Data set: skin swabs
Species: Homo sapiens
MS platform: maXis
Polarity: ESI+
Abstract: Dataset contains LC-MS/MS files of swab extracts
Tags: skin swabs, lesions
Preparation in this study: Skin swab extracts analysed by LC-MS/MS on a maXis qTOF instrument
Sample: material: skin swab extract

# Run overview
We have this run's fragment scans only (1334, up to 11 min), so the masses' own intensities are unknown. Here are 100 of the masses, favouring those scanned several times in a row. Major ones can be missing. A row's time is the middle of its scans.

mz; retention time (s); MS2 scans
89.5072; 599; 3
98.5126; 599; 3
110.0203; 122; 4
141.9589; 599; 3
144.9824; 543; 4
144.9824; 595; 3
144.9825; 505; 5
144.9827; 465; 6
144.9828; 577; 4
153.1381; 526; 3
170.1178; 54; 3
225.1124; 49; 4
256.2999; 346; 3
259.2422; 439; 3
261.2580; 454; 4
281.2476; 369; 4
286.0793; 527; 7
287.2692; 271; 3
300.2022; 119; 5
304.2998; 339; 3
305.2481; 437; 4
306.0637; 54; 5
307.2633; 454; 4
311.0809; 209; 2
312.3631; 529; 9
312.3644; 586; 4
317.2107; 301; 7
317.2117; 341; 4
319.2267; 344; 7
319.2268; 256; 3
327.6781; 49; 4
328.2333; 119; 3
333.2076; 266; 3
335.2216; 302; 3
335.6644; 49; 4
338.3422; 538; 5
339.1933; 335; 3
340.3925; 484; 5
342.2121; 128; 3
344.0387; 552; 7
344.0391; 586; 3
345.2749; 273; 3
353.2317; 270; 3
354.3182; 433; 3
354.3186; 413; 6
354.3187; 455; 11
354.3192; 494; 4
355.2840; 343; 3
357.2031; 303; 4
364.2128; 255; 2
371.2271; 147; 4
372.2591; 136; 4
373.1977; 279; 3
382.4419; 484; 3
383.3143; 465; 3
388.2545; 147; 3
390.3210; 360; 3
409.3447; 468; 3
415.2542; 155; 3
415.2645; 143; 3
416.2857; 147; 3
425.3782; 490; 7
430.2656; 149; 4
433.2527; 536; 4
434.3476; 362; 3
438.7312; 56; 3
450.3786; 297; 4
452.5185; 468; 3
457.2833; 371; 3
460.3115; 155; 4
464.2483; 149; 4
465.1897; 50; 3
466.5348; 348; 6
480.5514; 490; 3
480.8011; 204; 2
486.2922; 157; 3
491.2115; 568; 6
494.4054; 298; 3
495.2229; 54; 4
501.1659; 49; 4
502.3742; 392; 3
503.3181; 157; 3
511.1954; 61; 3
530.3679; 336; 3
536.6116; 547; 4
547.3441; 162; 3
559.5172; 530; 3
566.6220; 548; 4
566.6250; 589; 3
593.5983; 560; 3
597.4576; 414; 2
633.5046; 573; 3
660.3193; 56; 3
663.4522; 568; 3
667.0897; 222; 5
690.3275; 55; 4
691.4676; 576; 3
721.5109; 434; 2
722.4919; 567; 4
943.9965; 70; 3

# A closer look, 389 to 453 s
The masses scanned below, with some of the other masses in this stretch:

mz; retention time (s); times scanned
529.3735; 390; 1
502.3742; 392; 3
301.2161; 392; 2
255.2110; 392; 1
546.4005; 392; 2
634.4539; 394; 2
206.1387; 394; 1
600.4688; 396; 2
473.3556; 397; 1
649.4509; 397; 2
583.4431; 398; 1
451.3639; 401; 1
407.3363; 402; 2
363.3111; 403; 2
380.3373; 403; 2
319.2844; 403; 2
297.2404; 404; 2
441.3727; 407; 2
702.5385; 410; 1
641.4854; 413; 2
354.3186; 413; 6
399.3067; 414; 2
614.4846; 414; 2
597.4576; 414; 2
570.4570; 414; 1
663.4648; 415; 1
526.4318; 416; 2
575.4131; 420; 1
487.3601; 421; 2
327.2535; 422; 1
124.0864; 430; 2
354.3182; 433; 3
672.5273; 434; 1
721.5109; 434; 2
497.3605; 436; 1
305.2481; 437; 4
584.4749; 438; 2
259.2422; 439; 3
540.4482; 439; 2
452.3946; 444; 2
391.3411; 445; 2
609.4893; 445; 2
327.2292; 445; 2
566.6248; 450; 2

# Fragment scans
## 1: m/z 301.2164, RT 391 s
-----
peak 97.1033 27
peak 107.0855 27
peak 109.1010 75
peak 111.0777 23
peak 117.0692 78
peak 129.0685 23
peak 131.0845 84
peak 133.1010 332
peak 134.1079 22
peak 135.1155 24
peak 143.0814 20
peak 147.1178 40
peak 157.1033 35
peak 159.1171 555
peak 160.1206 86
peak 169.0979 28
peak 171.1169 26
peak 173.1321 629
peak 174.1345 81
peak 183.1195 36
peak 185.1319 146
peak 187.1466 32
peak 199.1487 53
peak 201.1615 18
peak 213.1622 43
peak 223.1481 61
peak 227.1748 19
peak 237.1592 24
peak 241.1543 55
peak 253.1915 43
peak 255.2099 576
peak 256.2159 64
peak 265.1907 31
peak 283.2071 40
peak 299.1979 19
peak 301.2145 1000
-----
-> Composition C20H29O2+; not identified further. (p = 1.00). Likely class: Prenol lipids.
Assigned peaks: m/z 107.0855 C8H11+; m/z 109.1010 C8H13+; m/z 117.0692 C9H9+; m/z 131.0845 C10H11+; m/z 133.1010 C10H13+; m/z 147.1178 C11H15+; m/z 159.1171 C12H15+; m/z 171.1169 C13H15+; m/z 173.1321 C13H17+; m/z 185.1319 C14H17+; m/z 187.1466 C14H19+; m/z 199.1487 C15H19+; m/z 213.1622 C16H21+ loss of C4H8O2; m/z 223.1481 C17H19+; m/z 255.2099 C19H27+ loss of CH2O2; m/z 283.2071 C20H27O+ loss of H2O; m/z 301.2145 C20H29O2+ (precursor)

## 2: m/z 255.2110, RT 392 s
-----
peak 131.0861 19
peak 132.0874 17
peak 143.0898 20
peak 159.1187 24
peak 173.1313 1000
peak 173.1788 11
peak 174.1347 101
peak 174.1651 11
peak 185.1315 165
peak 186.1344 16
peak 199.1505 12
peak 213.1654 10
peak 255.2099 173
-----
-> Composition C19H27+; not identified further. May be an in-source fragment. (p = 1.00).
Assigned peaks: m/z 173.1313 C13H17+ loss of C6H10; m/z 185.1315 C14H17+ loss of C5H10; m/z 255.2099 C19H27+ (precursor)

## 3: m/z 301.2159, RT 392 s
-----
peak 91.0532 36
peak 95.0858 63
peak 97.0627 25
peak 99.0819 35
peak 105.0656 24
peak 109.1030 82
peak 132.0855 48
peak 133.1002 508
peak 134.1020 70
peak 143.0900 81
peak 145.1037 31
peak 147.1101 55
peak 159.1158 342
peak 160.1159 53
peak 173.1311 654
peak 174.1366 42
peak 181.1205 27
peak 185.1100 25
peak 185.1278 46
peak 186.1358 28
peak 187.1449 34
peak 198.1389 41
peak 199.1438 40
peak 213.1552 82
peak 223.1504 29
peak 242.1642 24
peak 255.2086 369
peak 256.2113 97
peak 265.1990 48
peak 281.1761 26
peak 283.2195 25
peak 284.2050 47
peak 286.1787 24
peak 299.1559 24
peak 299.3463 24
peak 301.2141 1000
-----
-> Composition C20H29O2+; not identified further. (p = 1.00).
Assigned peaks: m/z 91.0532 C7H7+; m/z 95.0858 C7H11+; m/z 99.0819 C6H11O+; m/z 133.1002 C10H13+; m/z 159.1158 C12H15+; m/z 173.1311 C13H17+; m/z 181.1205 C11H17O2+; m/z 223.1504 C17H19+; m/z 255.2086 C19H27+ loss of CH2O2; m/z 301.2141 C20H29O2+ (precursor)

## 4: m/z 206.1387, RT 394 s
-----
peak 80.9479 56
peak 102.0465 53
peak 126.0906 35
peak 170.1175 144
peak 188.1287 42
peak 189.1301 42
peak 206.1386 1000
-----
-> C9H20NO4+; most likely C9H19NO4 as [M+H]+. No structure assigned. (p = 0.94).
Assigned peaks: m/z 126.0906 C7H12NO+; m/z 170.1175 C9H16NO2+ loss of 2 H2O; m/z 188.1287 C9H18NO3+ loss of H2O; m/z 206.1386 C9H20NO4+ (precursor)

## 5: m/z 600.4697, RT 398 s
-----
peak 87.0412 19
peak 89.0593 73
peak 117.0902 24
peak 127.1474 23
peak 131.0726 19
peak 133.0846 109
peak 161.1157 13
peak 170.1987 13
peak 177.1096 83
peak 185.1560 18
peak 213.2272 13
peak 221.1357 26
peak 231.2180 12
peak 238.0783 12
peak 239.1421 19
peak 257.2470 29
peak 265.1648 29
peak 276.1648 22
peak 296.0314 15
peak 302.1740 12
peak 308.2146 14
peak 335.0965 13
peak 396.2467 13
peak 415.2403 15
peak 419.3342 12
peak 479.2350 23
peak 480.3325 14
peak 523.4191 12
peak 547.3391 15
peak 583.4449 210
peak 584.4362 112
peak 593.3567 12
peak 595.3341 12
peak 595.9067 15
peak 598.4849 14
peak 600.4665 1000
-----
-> Composition C30H66NO10+; not identified further. (p = 0.91).
Assigned peaks: m/z 89.0593 C4H9O2+; m/z 117.0902 C6H13O2+; m/z 127.1474 C9H19+; m/z 133.0846 C6H13O3+; m/z 161.1157 C8H17O3+; m/z 221.1357 C10H21O5+; m/z 239.1421 C17H19O+; m/z 257.2470 C16H33O2+; m/z 265.1648 C12H25O6+; m/z 523.4191 C28H59O8+ loss of C2H7NO2; m/z 583.4449 C30H63O10+ loss of NH3; m/z 584.4362 C29H62NO10+ loss of CH4; m/z 600.4665 C30H66NO10+ (precursor)

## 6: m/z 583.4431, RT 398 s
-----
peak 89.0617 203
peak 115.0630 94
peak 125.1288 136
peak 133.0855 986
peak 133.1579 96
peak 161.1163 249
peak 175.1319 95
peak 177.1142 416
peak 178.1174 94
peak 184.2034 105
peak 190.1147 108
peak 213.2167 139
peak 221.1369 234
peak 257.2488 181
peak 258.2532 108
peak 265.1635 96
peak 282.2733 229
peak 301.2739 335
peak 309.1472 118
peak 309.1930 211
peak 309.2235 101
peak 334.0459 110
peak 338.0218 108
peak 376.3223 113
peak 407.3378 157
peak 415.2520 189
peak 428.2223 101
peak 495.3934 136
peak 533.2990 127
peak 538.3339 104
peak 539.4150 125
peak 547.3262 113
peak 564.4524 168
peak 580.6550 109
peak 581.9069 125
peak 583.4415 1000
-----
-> Tentatively Polidocanol, CCCCCCCCCCCCOCCOCCOCCOCCOCCOCCOCCOCCOCCO or a related isomer (C30H62O10, [M+H]+). (p = 0.61).
Assigned peaks: m/z 133.0855 C6H13O3+; m/z 161.1163 C8H17O3+; m/z 175.1319 C9H19O3+; m/z 221.1369 C10H21O5+; m/z 257.2488 C16H33O2+; m/z 265.1635 C12H25O6+; m/z 301.2739 C18H37O3+; m/z 309.1930 C14H29O7+; m/z 407.3378 C22H47O6+; m/z 415.2520 C18H39O10+; m/z 495.3934 C26H55O8+ loss of C4H8O2; m/z 539.4150 C28H59O9+ loss of C2H4O; m/z 583.4415 C30H63O10+ (precursor)

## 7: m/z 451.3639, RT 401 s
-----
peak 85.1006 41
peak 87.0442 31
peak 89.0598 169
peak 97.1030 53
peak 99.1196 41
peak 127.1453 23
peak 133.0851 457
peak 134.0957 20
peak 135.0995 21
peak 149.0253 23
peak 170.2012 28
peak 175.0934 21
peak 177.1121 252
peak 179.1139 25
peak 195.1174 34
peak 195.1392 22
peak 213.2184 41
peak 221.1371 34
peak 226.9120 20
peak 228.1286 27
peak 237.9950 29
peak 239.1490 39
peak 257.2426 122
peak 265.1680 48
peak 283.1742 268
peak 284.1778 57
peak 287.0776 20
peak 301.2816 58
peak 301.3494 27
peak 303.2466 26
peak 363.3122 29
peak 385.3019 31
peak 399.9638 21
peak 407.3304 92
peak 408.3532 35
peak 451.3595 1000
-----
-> C24H51O7+; most likely C24H50O7 as [M+H]+. No structure assigned. (p = 0.94). Likely class: Organooxygen compounds.
Assigned peaks: m/z 85.1006 C6H13+; m/z 87.0442 C4H7O2+; m/z 135.0995 C6H15O3+; m/z 195.1392 C12H19O2+; m/z 239.1490 C10H23O6+; m/z 283.1742 C12H27O7+; m/z 363.3122 C20H43O5+ loss of C4H8O2; m/z 451.3595 C24H51O7+ (precursor)
Ranked candidates for C24H50O7 [M+H]+: Hexaethylene glycol monododecyl ether, CCCCCCCCCCCCOCCOCCOCCOCCOCCOCCO 0.46; none of these 0.54

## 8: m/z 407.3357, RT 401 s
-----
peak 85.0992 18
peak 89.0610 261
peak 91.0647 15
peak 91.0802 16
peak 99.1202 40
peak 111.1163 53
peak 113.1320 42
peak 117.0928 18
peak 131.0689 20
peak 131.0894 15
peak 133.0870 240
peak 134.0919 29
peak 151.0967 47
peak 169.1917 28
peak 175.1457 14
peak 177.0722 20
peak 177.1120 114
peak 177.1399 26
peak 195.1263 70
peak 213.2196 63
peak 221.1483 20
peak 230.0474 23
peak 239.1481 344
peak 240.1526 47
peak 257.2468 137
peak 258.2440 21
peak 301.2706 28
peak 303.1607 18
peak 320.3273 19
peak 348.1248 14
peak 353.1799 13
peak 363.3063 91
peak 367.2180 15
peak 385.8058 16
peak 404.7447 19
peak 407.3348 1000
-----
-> [M+H]+ of C22H46O6. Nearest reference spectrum Laureth-5, O(CCOCCCCCCCCCCCC)CCOCCOCCOCCO; the fit is partial, so an isomer is as likely. Branching and double-bond position are not determined by this spectrum.
Assigned peaks: m/z 85.0992 C6H13+; m/z 111.1163 C8H15+; m/z 113.1320 C8H17+; m/z 151.0967 C6H15O4+; m/z 239.1481 C10H23O6+; m/z 407.3348 C22H47O6+ (precursor)

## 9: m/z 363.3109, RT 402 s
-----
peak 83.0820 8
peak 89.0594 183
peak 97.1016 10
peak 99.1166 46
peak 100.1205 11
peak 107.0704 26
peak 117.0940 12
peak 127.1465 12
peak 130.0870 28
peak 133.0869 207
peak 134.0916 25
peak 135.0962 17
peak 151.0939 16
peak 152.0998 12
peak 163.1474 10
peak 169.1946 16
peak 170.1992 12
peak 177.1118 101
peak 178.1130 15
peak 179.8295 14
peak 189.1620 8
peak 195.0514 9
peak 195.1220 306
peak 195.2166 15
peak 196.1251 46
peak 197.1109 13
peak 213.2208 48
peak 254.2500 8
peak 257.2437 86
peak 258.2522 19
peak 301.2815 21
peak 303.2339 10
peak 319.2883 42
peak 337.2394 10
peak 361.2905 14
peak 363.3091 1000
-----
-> Formula C20H42O5, ion [M+H]+. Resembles 3,6,9,12-Tetraoxatetracosan-1-ol (CCCCCCCCCCCCOCCOCCOCCOCCO) but not peak for peak; possibly an isomer. Chain isomers are possible.
Assigned peaks: m/z 169.1946 C12H25+; m/z 195.1220 C8H19O5+; m/z 213.2208 C14H29O+; m/z 363.3091 C20H43O5+ (precursor)

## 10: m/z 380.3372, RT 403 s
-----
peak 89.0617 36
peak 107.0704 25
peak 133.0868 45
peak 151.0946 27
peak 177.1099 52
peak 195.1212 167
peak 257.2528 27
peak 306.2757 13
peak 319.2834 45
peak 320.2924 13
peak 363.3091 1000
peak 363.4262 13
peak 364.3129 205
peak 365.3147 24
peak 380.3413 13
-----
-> Appears at about the same time as scan 9, and together they fit one molecule, C20H42O5, as [M+H]+ there and [M+NH4]+ here. Likely 3,6,9,12-Tetraoxatetracosan-1-ol, CCCCCCCCCCCCOCCOCCOCCOCCO or a close isomer (C20H42O5, [M+NH4]+). (p = 0.85). Likely class: Organooxygen compounds.
Assigned peaks: m/z 195.1212 C8H19O5+; m/z 319.2834 C18H39O4+ loss of C2H7NO; m/z 363.3091 C20H43O5+ loss of NH3

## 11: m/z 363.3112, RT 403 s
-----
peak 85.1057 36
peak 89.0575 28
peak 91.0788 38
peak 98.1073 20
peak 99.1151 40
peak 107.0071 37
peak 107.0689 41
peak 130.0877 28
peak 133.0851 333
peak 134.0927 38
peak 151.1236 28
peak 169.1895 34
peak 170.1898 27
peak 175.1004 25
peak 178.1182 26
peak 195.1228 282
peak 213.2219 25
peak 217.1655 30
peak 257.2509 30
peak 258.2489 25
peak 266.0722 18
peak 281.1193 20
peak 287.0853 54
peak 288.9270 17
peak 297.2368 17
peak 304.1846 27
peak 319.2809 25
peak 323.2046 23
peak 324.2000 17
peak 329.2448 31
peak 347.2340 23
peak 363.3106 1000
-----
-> Elutes with scan 10, and the two masses fit one molecule, C20H42O5, as [M+NH4]+ there and [M+H]+ here. So this ion is probably C20H43O5+.
Assigned peaks: m/z 99.1151 C7H15+; m/z 107.0689 C4H11O3+; m/z 195.1228 C8H19O5+; m/z 213.2219 C14H29O+; m/z 319.2809 C18H39O4+ loss of C2H4O; m/z 363.3106 C20H43O5+ (precursor)

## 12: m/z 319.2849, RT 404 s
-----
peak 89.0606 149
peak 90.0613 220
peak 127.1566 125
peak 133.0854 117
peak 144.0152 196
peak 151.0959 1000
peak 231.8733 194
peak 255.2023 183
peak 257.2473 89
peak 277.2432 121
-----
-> Composition C18H39O4+; not identified further. (p = 0.95). Likely class: Organooxygen compounds. May be an in-source fragment.
Assigned peaks: m/z 151.0959 C6H15O4+; m/z 257.2473 C16H33O2+ loss of C2H6O2

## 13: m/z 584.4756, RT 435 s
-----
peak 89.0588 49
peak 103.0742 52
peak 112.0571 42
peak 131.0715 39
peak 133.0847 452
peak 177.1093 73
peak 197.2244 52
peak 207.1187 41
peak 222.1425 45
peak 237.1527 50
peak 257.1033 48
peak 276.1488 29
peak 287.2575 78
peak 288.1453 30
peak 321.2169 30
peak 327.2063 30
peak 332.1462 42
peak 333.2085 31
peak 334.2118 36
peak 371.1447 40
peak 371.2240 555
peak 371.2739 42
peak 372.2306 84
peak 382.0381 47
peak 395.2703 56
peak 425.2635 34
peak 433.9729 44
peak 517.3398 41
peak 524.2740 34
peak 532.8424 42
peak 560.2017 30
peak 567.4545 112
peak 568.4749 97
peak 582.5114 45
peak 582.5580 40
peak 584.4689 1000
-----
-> Likely CCCCCCCCCCCCCCOCCOCCOCCOCCOCCOCCOCCOCCO or a close isomer (C30H62O9, [M+NH4]+). (p = 0.71).
Assigned peaks: m/z 89.0588 C4H9O2+; m/z 103.0742 C5H11O2+; m/z 131.0715 C6H11O3+; m/z 133.0847 C6H13O3+; m/z 197.2244 C14H29+; m/z 207.1187 C16H15+; m/z 287.2575 C17H35O3+; m/z 371.2240 C16H35O9+; m/z 584.4689 C30H66NO9+ (precursor)

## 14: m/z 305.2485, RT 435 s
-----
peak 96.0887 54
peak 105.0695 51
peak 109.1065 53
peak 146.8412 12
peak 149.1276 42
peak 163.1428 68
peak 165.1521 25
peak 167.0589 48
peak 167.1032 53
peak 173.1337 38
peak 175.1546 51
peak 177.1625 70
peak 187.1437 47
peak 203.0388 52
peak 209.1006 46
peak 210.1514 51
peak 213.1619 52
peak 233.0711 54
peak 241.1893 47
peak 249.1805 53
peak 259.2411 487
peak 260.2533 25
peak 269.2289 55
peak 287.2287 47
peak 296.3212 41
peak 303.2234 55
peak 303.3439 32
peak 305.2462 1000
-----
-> C20H33O2+; most likely C20H32O2 as [M+H]+. No structure assigned. (p = 0.78).
Assigned peaks: m/z 105.0695 C8H9+; m/z 173.1337 C13H17+; m/z 177.1625 C13H21+; m/z 259.2411 C19H31+ loss of CH2O2; m/z 269.2289 C20H29+ loss of 2 H2O; m/z 305.2462 C20H33O2+ (precursor)

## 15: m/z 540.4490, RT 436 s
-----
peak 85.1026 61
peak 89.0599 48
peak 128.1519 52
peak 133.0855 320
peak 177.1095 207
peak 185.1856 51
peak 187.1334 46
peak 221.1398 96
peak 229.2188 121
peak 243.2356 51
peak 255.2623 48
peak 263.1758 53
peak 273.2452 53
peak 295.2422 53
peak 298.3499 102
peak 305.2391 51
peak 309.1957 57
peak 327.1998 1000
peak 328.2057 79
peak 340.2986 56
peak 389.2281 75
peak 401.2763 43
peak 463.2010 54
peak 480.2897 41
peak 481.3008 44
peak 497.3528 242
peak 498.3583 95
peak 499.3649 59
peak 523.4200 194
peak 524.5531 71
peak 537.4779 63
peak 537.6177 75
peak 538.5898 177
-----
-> Tentative composition C28H62NO8+. (p = 0.58).
Assigned peaks: m/z 85.1026 C6H13+; m/z 187.1334 C10H19O3+; m/z 295.2422 C22H31+; m/z 298.3499 C20H44N+; m/z 327.1998 C14H31O8+; m/z 523.4200 C28H59O8+ loss of NH3
Ranked candidates for C28H58O8 [M+NH4]+: CCCCCCCCCCCCCCOCCOCCOCCOCCOCCOCCOCCO 0.38; none of these 0.62

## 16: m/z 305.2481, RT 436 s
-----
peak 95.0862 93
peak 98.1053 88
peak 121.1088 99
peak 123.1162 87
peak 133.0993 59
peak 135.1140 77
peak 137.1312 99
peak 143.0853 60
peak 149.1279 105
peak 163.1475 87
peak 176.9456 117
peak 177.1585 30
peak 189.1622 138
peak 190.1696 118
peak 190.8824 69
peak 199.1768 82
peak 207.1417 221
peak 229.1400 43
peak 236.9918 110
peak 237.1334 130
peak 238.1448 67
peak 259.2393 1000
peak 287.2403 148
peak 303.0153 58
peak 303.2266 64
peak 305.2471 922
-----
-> C20H33O2+; most likely C20H32O2 as [M+H]+. No structure assigned. (p = 0.83).
Assigned peaks: m/z 95.0862 C7H11+; m/z 123.1162 C9H15+; m/z 133.0993 C10H13+; m/z 137.1312 C10H17+; m/z 143.0853 C11H11+; m/z 163.1475 C12H19+; m/z 189.1622 C14H21+; m/z 259.2393 C19H31+ loss of CH2O2; m/z 305.2471 C20H33O2+ (precursor)
Ranked candidates: 8(14)-Abietenic acid, CC(C)C1C=C2CCC3C(C)(C(=O)O)CCCC3(C)C2CC1 as [M+H]+ 0.07; 9-Hydroxy-13E-labden-15-oic acid, CC(=CC(=O)O)CCC1(O)C(C)CCC2C(C)(C)CCCC21C as [M+H-H2O]+ 0.05; 8-Abietenic acid, CC(C)C1CCC2=C(CCC3C(C)(C(=O)O)CCCC23C)C1 as [M+H]+ 0.03; none of these 0.85

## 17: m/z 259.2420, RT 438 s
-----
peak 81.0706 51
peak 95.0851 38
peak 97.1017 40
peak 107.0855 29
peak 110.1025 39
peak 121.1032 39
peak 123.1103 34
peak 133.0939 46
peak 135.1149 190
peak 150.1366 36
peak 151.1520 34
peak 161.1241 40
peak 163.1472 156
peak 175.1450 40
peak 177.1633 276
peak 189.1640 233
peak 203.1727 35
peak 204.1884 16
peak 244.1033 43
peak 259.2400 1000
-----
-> Composition C19H31+; not identified further. (p = 1.00).
Assigned peaks: m/z 81.0706 C6H9+; m/z 95.0851 C7H11+; m/z 97.1017 C7H13+; m/z 107.0855 C8H11+; m/z 135.1149 C10H15+; m/z 163.1472 C12H19+ loss of C7H12; m/z 177.1633 C13H21+ loss of C6H10; m/z 189.1640 C14H21+ loss of C5H10; m/z 259.2400 C19H31+ (precursor)

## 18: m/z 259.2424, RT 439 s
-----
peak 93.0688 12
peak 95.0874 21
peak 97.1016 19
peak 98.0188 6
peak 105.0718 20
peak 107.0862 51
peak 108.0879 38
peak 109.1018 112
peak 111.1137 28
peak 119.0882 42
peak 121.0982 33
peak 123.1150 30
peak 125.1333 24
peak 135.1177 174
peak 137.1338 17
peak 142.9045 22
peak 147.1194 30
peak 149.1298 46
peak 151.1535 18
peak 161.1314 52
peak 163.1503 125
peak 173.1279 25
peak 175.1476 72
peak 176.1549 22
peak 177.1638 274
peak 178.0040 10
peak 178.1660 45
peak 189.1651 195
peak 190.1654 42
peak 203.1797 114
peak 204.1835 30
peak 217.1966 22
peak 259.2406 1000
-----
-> Composition C19H31+; not identified further. (p = 1.00).
Assigned peaks: m/z 93.0688 C7H9+; m/z 97.1016 C7H13+; m/z 107.0862 C8H11+; m/z 109.1018 C8H13+; m/z 123.1150 C9H15+; m/z 125.1333 C9H17+; m/z 135.1177 C10H15+; m/z 137.1338 C10H17+; m/z 161.1314 C12H17+ loss of C7H14; m/z 175.1476 C13H19+ loss of C6H12; m/z 177.1638 C13H21+ loss of C6H10; m/z 189.1651 C14H21+ loss of C5H10; m/z 203.1797 C15H23+ loss of C4H8; m/z 217.1966 C16H25+ loss of C3H6; m/z 259.2406 C19H31+ (precursor)

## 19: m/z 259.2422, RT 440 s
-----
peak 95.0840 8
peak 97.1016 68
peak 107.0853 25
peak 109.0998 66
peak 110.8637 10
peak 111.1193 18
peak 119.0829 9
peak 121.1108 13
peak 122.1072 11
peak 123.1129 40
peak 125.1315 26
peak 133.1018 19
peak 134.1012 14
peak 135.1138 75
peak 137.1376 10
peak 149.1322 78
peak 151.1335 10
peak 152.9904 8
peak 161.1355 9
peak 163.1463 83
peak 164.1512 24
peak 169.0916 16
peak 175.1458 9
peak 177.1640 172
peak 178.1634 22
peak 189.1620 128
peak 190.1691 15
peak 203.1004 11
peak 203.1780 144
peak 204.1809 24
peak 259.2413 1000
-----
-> Composition C19H31+; not identified further. (p = 1.00).
Assigned peaks: m/z 95.0840 C7H11+; m/z 97.1016 C7H13+; m/z 107.0853 C8H11+; m/z 109.0998 C8H13+; m/z 125.1315 C9H17+; m/z 133.1018 C10H13+; m/z 149.1322 C11H17+; m/z 163.1463 C12H19+ loss of C7H12; m/z 175.1458 C13H19+ loss of C6H12; m/z 177.1640 C13H21+ loss of C6H10; m/z 189.1620 C14H21+ loss of C5H10; m/z 203.1780 C15H23+ loss of C4H8; m/z 259.2413 C19H31+ (precursor)

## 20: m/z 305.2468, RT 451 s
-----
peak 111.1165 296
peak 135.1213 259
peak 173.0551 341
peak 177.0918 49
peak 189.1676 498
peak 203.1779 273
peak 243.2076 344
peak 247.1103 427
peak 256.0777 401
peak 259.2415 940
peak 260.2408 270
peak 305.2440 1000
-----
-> Tentative composition C20H33O2+.

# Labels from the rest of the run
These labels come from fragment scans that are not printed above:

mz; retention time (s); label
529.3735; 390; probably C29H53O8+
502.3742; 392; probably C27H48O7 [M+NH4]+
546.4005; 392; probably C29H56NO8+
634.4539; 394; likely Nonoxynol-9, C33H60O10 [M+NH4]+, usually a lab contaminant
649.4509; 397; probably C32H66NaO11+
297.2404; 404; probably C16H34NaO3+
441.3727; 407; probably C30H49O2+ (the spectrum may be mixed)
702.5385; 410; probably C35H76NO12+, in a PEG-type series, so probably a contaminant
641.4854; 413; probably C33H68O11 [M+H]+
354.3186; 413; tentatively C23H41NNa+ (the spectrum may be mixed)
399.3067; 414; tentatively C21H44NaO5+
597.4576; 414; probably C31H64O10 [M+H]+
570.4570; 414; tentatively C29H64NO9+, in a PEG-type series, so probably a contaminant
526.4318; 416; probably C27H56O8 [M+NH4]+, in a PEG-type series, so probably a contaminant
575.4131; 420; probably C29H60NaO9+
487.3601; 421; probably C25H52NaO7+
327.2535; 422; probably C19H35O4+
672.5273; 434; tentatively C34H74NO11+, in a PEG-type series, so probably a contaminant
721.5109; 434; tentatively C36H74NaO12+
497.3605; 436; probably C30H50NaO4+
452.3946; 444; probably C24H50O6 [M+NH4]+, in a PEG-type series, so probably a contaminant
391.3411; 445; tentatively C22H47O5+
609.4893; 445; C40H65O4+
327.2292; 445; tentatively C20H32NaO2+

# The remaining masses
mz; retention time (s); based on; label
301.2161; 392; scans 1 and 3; C20H29O2+
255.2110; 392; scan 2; C19H27+
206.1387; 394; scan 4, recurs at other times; probably C9H19NO4 [M+H]+ (perhaps background, or a peak's tail)
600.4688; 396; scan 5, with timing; probably [M+NH4]+ of the molecule that gives 583.4431 (tentatively Polidocanol or an isomer), usually a lab contaminant
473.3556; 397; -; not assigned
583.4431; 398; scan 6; tentatively Polidocanol or an isomer, C30H62O10 [M+H]+, usually a lab contaminant
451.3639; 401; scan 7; probably C24H50O7 [M+H]+, in a PEG-type series, so probably a contaminant
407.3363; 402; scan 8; tentatively Laureth-5 or an isomer, C22H46O6 [M+H]+, usually a lab contaminant
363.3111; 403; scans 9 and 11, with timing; probably [M+H]+ of the molecule that gives 380.3373 (likely 3,6,9,12-Tetraoxatetracosan-1-ol or an isomer), usually a lab contaminant
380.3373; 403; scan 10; likely 3,6,9,12-Tetraoxatetracosan-1-ol or an isomer, C20H42O5 [M+NH4]+, usually a lab contaminant
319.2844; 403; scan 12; C18H39O4+, in a PEG-type series, so probably a contaminant
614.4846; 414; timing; probably [M+NH4]+ of the molecule that gives 597.4576 (C31H64O10)
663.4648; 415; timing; probably [M+Na]+ of the molecule that gives 641.4854 (C33H68O11)
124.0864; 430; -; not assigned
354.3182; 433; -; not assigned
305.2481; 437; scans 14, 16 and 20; probably C20H32O2 [M+H]+
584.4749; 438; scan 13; likely CCCCCCCCCCCCCCOCCOCCOCCOCCOCCOCCOCCOCCO or an isomer, C30H62O9 [M+NH4]+, usually a lab contaminant
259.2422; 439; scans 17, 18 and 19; C19H31+
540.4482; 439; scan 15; tentatively C28H62NO8+, in a PEG-type series, so probably a contaminant
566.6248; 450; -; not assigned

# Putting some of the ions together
- At 398 s, 2 masses probably come from one molecule, tentatively Polidocanol or an isomer (C30H62O10), usually a lab contaminant: 583.4431 [M+H]+ and 600.4688 [M+NH4]+.
- At 403 s, 2 masses probably come from one molecule, likely 3,6,9,12-Tetraoxatetracosan-1-ol or an isomer (C20H42O5), usually a lab contaminant: 380.3373 [M+NH4]+ and 363.3111 [M+H]+.
- At 413 s, 2 masses probably come from one molecule, C33H68O11: 641.4854 [M+H]+ and 663.4648 [M+Na]+.
- At 414 s, 2 masses probably come from one molecule, C31H64O10: 597.4576 [M+H]+ and 614.4846 [M+NH4]+.